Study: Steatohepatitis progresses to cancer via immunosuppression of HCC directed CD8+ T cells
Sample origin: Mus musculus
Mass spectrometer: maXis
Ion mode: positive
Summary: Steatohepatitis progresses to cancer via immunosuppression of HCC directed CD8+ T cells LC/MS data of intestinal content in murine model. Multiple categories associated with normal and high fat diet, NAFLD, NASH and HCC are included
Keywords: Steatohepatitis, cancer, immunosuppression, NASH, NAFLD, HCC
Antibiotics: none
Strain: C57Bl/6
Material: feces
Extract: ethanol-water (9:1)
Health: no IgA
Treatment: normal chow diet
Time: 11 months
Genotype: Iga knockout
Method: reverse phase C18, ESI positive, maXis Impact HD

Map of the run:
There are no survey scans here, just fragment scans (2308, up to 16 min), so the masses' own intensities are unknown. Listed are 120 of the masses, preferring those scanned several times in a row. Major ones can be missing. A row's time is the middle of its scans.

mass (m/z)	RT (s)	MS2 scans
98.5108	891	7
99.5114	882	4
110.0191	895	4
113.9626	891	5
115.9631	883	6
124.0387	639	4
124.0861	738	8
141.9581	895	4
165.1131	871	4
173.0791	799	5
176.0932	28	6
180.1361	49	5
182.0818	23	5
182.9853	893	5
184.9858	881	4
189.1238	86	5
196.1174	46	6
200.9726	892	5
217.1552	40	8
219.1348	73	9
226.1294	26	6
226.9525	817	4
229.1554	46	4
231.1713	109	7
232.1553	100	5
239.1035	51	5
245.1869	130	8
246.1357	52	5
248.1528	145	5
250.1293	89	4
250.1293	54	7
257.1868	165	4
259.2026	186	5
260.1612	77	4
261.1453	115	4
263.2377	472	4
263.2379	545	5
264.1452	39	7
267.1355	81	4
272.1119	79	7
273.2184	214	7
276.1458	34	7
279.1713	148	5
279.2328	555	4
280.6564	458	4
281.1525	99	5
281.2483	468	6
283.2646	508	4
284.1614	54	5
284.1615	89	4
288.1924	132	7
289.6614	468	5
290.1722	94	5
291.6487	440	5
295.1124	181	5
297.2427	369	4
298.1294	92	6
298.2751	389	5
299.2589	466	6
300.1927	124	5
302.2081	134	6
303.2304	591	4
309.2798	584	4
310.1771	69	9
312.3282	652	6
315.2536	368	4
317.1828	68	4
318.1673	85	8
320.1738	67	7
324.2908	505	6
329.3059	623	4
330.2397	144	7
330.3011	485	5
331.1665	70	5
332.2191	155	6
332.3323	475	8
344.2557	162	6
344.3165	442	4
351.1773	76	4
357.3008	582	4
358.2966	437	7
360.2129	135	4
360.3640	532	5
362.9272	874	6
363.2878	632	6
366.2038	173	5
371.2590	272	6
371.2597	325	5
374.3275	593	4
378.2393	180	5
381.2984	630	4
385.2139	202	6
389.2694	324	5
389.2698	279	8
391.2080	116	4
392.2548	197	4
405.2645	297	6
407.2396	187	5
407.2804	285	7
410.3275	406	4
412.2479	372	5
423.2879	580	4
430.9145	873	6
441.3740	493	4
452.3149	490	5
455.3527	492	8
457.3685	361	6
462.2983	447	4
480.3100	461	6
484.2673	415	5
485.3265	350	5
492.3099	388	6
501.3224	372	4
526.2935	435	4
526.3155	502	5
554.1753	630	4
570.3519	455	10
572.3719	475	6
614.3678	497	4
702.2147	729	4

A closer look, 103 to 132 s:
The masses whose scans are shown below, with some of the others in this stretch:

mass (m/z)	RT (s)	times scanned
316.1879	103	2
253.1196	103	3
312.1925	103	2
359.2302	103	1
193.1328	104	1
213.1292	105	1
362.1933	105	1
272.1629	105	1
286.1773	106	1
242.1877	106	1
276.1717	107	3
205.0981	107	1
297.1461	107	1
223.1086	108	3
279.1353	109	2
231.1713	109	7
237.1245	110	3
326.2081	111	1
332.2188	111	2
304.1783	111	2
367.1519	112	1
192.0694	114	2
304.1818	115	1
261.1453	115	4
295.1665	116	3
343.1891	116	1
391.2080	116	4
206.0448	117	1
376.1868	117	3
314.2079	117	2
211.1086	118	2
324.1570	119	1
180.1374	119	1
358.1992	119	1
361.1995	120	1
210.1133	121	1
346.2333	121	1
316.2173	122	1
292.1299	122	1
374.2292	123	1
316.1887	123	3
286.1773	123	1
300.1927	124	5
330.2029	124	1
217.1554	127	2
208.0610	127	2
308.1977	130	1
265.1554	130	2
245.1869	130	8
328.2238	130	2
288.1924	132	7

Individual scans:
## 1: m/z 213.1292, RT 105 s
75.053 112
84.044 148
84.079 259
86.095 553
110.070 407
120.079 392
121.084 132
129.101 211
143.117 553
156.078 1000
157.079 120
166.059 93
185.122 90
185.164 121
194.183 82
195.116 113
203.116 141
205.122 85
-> No confident formula. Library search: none.

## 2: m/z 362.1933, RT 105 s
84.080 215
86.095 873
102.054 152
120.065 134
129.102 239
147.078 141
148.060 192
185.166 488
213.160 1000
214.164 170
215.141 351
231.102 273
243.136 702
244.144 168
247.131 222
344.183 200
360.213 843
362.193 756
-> Fragment formulas: 344.183 C15H26N3O6+, 231.102 C14H15O3+, 213.160 C11H21N2O2+, 148.060 C5H10NO4+, 129.102 C6H13N2O+, 84.080 C5H10N+. C15H28N3O7+; most likely C15H27N3O7 as [M+H]+. No structure assigned.

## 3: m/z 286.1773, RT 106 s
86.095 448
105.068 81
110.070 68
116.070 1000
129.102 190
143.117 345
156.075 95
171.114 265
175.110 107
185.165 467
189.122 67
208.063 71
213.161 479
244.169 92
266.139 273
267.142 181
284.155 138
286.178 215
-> Assigned product ions: 185.165 C10H21N2O+, 143.117 C7H15N2O+, 129.102 C6H13N2O+, 116.070 C5H10NO2+. C13H24N3O4+; most likely C13H23N3O4 as [M+H]+. No structure assigned.
Structure candidates for C13H23N3O4 [M+H]+, most likely first: 0.20 CC(C)CC(N)C(=O)NCC(=O)N1CCCC1C(=O)O; 0.11 Gly-Leu-Pro, CC(C)CC(NC(=O)CN)C(=O)N1CCCC1C(=O)O; 0.09 Ile-Gly-Pro, CCC(C)C(N)C(=O)NCC(=O)N1CCCC1C(=O)O; 0.08 Gly-Ile-Pro, CCC(C)C(NC(=O)CN)C(=O)N1CCCC1C(=O)O; 0.05 Val-Ala-Pro, CC(NC(=O)C(N)C(C)C)C(=O)N1CCCC1C(=O)O; 0.47 something else

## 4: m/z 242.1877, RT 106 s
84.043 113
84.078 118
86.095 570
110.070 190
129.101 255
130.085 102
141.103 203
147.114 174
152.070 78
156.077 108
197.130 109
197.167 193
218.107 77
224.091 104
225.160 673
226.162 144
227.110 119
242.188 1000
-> Mass differences fit NH3 to 225.160, CH3NO to 197.167, C2H7N to 197.130. No confident formula. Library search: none.

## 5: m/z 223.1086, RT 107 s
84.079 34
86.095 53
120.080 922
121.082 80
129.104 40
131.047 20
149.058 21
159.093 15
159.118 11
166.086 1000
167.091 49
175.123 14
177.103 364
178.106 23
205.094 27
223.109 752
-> [M+H]+ of Glycyl-L-phenylalanine (C11H14N2O3); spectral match. NCC(=O)NC(Cc1ccccc1)C(=O)O

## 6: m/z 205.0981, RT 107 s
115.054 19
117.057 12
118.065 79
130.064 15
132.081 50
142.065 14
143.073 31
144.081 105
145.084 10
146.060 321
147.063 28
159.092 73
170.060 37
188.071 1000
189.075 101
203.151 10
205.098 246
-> The precursor loses H3N (ammonia) to 188.071. C11H12N2O2, seen as [M+H]+. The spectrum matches Tryptophan, c1cccc2[nH]cc(CC(N)C(=O)O)c12 (MSI level 2). Alternative with the same formula: O=C(O)CNCc1c[nH]c2ccccc12.

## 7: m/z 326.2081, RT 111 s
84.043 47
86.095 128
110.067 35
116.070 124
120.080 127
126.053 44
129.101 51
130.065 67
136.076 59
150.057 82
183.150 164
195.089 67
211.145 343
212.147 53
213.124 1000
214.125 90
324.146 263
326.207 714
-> Peaks explained: 213.124 C10H17N2O3+, 136.076 C8H10NO+, 130.065 C9H8N+, 120.080 C8H10N+, 116.070 C5H10NO2+. C16H28N3O4+; most likely C16H27N3O4 as [M+H]+. No structure assigned.
Structure candidates for C16H27N3O4 [M+H]+, most likely first: 0.44 Ile-Pro-Pro, CCC(C)C(N)C(=O)N1CCCC1C(=O)N1CCCC1C(=O)O; 0.26 Leu-Pro-Pro, CC(C)CC(N)C(=O)N1CCCC1C(=O)N1CCCC1C(=O)O; 0.30 something else

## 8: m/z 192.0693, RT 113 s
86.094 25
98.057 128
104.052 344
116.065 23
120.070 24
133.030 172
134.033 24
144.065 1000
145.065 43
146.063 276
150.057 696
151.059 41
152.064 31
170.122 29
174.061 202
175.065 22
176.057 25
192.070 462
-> C7H13NO3S, seen as [M+H]+. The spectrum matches N-acetyl-dl-methionine, CSCCC(NC(C)=O)C(=O)O (MSI level 2). The isomer CCCC(=O)NC(CS)C(=O)O fits about as well.

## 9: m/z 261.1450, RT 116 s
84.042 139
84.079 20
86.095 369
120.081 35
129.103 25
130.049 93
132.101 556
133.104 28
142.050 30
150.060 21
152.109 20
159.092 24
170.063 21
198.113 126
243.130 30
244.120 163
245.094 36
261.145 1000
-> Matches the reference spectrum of gamma-Glutamylleucine. Formula C11H20N2O5, ion [M+H]+, structure O=C(O)C(CC(C)C)N=C(O)CCC(N)C(=O)O. A positional isomer or stereoisomer could give the same spectrum.

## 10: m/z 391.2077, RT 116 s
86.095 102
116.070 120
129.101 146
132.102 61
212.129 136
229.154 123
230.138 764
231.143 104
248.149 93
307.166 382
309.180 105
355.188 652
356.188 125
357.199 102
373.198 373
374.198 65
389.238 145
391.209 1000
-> Fragment formulas: 355.188 C17H27N2O6+, 230.138 C11H20NO4+. C17H31N2O8+; most likely C17H30N2O8 as [M+H]+. No structure assigned.

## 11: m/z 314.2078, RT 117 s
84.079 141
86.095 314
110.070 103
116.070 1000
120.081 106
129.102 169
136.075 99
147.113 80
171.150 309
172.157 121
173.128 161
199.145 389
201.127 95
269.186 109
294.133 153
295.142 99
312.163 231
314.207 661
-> C15H28N3O4+; most likely C15H27N3O4 as [M+H]+. No structure assigned.

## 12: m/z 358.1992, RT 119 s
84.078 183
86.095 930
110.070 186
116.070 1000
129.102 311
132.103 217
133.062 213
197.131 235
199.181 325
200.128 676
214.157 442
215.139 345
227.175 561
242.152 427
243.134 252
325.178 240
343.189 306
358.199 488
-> Assigned product ions: 200.128 C10H18NO3+, 116.070 C5H10NO2+, 86.095 C5H12N+. C16H28N3O6+; most likely C16H27N3O6 as [M+H]+. No structure assigned.

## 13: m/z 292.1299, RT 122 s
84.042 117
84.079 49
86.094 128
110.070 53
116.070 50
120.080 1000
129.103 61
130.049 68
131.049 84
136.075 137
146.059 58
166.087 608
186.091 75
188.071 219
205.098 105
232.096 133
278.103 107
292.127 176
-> Tentative composition C14H18N3O4+.

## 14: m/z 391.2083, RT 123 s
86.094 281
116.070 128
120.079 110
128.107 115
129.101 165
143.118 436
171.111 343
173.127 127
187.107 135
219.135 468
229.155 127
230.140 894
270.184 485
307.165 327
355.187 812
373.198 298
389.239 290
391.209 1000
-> Mass differences fit 2 H2O to 355.187, C6H10O5 to 229.155. C17H31N2O8+; most likely C17H30N2O8 as [M+H]+. No structure assigned. A better scan would help confirm this.

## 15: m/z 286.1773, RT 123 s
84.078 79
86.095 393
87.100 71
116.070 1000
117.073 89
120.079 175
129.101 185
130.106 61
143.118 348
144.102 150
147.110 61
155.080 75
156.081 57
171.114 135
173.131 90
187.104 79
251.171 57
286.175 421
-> C13H24N3O4+; most likely C13H23N3O4 as [M+H]+. No structure assigned. A better scan would help confirm this.

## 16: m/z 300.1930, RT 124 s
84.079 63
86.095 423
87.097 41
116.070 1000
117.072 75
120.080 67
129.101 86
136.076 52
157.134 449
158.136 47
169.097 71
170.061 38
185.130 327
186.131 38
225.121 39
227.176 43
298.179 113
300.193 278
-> C14H26N3O4+; most likely C14H25N3O4 as [M+H]+. No structure assigned. A better scan would help confirm this.
Structure candidates for C14H25N3O4 [M+H]+, most likely first: 0.15 Leu-Ala-Pro, CC(C)CC(N)C(=O)NC(C)C(=O)N1CCCC1C(=O)O; 0.10 Ala-Ile-Pro, CCC(C)C(NC(=O)C(C)N)C(=O)N1CCCC1C(=O)O; 0.09 Ala-Leu-Pro, CC(C)CC(NC(=O)C(C)N)C(=O)N1CCCC1C(=O)O; 0.07 Ile-Ala-Pro, CCC(C)C(N)C(=O)NC(C)C(=O)N1CCCC1C(=O)O; 0.59 something else

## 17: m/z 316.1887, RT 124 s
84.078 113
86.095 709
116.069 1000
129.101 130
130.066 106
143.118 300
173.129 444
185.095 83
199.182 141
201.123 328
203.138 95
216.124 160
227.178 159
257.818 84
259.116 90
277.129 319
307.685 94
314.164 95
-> Ion formula C14H26N3O5+; adduct and structure open. A better scan would help confirm this.

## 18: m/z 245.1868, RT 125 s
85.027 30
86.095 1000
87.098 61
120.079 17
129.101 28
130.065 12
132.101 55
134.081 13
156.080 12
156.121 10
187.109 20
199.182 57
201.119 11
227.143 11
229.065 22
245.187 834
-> Ion formula C12H25N2O3+; adduct and structure open. A better scan would help confirm this. Much of the strong signal is not assigned to this ion.

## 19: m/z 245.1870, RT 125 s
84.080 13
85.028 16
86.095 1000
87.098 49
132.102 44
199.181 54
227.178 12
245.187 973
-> Ion formula C12H25N2O3+; adduct and structure open. A better scan would help confirm this. Much of the strong signal is not assigned to this ion.

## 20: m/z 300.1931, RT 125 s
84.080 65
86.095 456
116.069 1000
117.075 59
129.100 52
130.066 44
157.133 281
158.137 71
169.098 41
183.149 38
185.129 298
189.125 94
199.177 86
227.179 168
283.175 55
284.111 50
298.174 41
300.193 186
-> C14H26N3O4+; most likely C14H25N3O4 as [M+H]+. No structure assigned. A better scan would help confirm this.
Structure candidates for C14H25N3O4 [M+H]+, most likely first: 0.15 Leu-Ala-Pro, CC(C)CC(N)C(=O)NC(C)C(=O)N1CCCC1C(=O)O; 0.10 Ala-Ile-Pro, CCC(C)C(NC(=O)C(C)N)C(=O)N1CCCC1C(=O)O; 0.09 Ala-Leu-Pro, CC(C)CC(NC(=O)C(C)N)C(=O)N1CCCC1C(=O)O; 0.07 Ile-Ala-Pro, CCC(C)C(N)C(=O)NC(C)C(=O)N1CCCC1C(=O)O; 0.59 something else

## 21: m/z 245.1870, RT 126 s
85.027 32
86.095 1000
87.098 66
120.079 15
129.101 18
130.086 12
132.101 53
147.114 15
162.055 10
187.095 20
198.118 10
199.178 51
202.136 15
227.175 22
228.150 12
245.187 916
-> Ion formula C12H25N2O3+; adduct and structure open. A better scan would help confirm this. Much of the strong signal is not assigned to this ion.

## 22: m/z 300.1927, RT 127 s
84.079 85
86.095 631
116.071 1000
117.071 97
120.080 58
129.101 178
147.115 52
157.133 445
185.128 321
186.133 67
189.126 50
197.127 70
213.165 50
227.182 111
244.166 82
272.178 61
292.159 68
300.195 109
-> Peaks explained: 244.166 C11H22N3O3+, 185.128 C9H17N2O2+, 157.133 C8H17N2O+, 116.071 C5H10NO2+. C14H26N3O4+; most likely C14H25N3O4 as [M+H]+. No structure assigned. Class: Carboxylic acids and derivatives.
Structure candidates for C14H25N3O4 [M+H]+, most likely first: 0.14 Leu-Ala-Pro, CC(C)CC(N)C(=O)NC(C)C(=O)N1CCCC1C(=O)O; 0.13 Ala-Leu-Pro, CC(C)CC(NC(=O)C(C)N)C(=O)N1CCCC1C(=O)O; 0.11 Ala-Ile-Pro, CCC(C)C(NC(=O)C(C)N)C(=O)N1CCCC1C(=O)O; 0.10 Ile-Ala-Pro, CCC(C)C(N)C(=O)NC(C)C(=O)N1CCCC1C(=O)O; 0.52 something else

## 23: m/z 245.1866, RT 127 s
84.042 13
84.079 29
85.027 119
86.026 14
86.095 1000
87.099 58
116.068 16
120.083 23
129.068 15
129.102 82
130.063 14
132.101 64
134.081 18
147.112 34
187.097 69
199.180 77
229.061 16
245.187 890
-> Ion formula C12H25N2O3+; adduct and structure open. A better scan would help confirm this.

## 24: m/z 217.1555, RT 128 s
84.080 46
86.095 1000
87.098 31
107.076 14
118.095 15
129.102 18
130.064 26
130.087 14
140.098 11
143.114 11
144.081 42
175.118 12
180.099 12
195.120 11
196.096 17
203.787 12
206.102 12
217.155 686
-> Tentative composition C10H21N2O3+. A better scan would help confirm this. Much of the strong signal is not assigned to this ion.

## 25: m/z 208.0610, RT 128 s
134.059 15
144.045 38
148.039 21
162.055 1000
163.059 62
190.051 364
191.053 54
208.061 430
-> C10H10NO4+; most likely C10H9NO4 as [M+H]+. No structure assigned.
Structure candidates for C10H9NO4 [M+H]+, most likely first: 0.08 2-(6-hydroxy-2-oxo-1,3-dihydroindol-3-yl)acetic acid, O=C(O)CC1C(=O)Nc2cc(O)ccc21; 0.07 2-(7-hydroxy-2-oxo-1,3-dihydroindol-3-yl)acetic acid, O=C(O)CC1C(=O)Nc2c(O)cccc21; 0.05 2-(5-hydroxy-2-oxo-1,3-dihydroindol-3-yl)acetic acid, O=C(O)CC1C(=O)Nc2ccc(O)cc21 (in silico); 0.80 something else

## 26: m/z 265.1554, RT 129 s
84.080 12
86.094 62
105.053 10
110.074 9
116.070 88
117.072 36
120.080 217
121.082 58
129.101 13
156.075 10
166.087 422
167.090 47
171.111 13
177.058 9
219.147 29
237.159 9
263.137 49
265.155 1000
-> C14H21N2O3+; most likely C14H20N2O3 as [M+H]+. No structure assigned.

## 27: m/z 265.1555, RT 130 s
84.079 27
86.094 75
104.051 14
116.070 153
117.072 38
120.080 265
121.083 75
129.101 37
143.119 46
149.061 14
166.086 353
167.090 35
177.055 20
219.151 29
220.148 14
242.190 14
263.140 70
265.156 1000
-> C14H21N2O3+; most likely C14H20N2O3 as [M+H]+. No structure assigned. A better scan would help confirm this.

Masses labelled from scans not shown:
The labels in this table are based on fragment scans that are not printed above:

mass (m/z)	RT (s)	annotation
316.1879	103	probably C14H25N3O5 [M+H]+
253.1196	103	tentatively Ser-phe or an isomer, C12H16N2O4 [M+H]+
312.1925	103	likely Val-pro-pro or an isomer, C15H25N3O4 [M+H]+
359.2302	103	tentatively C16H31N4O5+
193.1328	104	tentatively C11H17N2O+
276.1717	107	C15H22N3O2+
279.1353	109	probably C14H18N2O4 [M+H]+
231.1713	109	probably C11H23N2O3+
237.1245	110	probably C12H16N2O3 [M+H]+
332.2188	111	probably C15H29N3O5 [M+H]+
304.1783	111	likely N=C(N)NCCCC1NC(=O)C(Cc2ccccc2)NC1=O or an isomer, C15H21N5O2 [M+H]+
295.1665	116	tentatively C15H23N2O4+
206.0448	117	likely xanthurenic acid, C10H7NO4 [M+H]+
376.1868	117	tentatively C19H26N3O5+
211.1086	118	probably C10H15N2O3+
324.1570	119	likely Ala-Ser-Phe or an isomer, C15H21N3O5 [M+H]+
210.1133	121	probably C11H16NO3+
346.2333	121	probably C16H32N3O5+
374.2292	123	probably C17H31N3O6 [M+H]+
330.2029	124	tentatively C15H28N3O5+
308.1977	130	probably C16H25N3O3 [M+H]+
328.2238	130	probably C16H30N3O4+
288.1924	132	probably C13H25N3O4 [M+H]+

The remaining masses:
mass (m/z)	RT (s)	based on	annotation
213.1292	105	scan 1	unknown
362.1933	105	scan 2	probably C15H27N3O7 [M+H]+
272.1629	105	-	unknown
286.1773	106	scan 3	probably C13H23N3O4 [M+H]+
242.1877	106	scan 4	unknown
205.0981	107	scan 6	putatively Tryptophan or an isomer, C11H12N2O2 [M+H]+
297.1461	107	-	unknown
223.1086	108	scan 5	putatively Glycyl-L-phenylalanine, C11H14N2O3 [M+H]+
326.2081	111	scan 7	probably C16H27N3O4 [M+H]+
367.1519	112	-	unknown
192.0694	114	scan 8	putatively N-acetyl-dl-methionine or an isomer, C7H13NO3S [M+H]+
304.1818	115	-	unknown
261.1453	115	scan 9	putatively gamma-Glutamylleucine or an isomer, C11H20N2O5 [M+H]+
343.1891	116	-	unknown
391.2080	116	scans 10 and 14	probably C17H30N2O8 [M+H]+
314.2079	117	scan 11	probably C15H27N3O4 [M+H]+
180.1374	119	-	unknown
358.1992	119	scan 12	probably C16H27N3O6 [M+H]+
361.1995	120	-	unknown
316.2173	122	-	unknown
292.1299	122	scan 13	tentatively C14H18N3O4+
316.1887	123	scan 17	probably C14H26N3O5+
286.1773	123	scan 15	probably C13H23N3O4 [M+H]+
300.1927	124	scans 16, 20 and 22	probably C14H25N3O4 [M+H]+
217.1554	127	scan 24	tentatively C10H21N2O3+ (the spectrum may be mixed)
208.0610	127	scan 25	probably C10H9NO4 [M+H]+
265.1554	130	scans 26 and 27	probably C14H20N2O3 [M+H]+
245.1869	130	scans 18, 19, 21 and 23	probably C12H25N2O3+ (the spectrum may be mixed)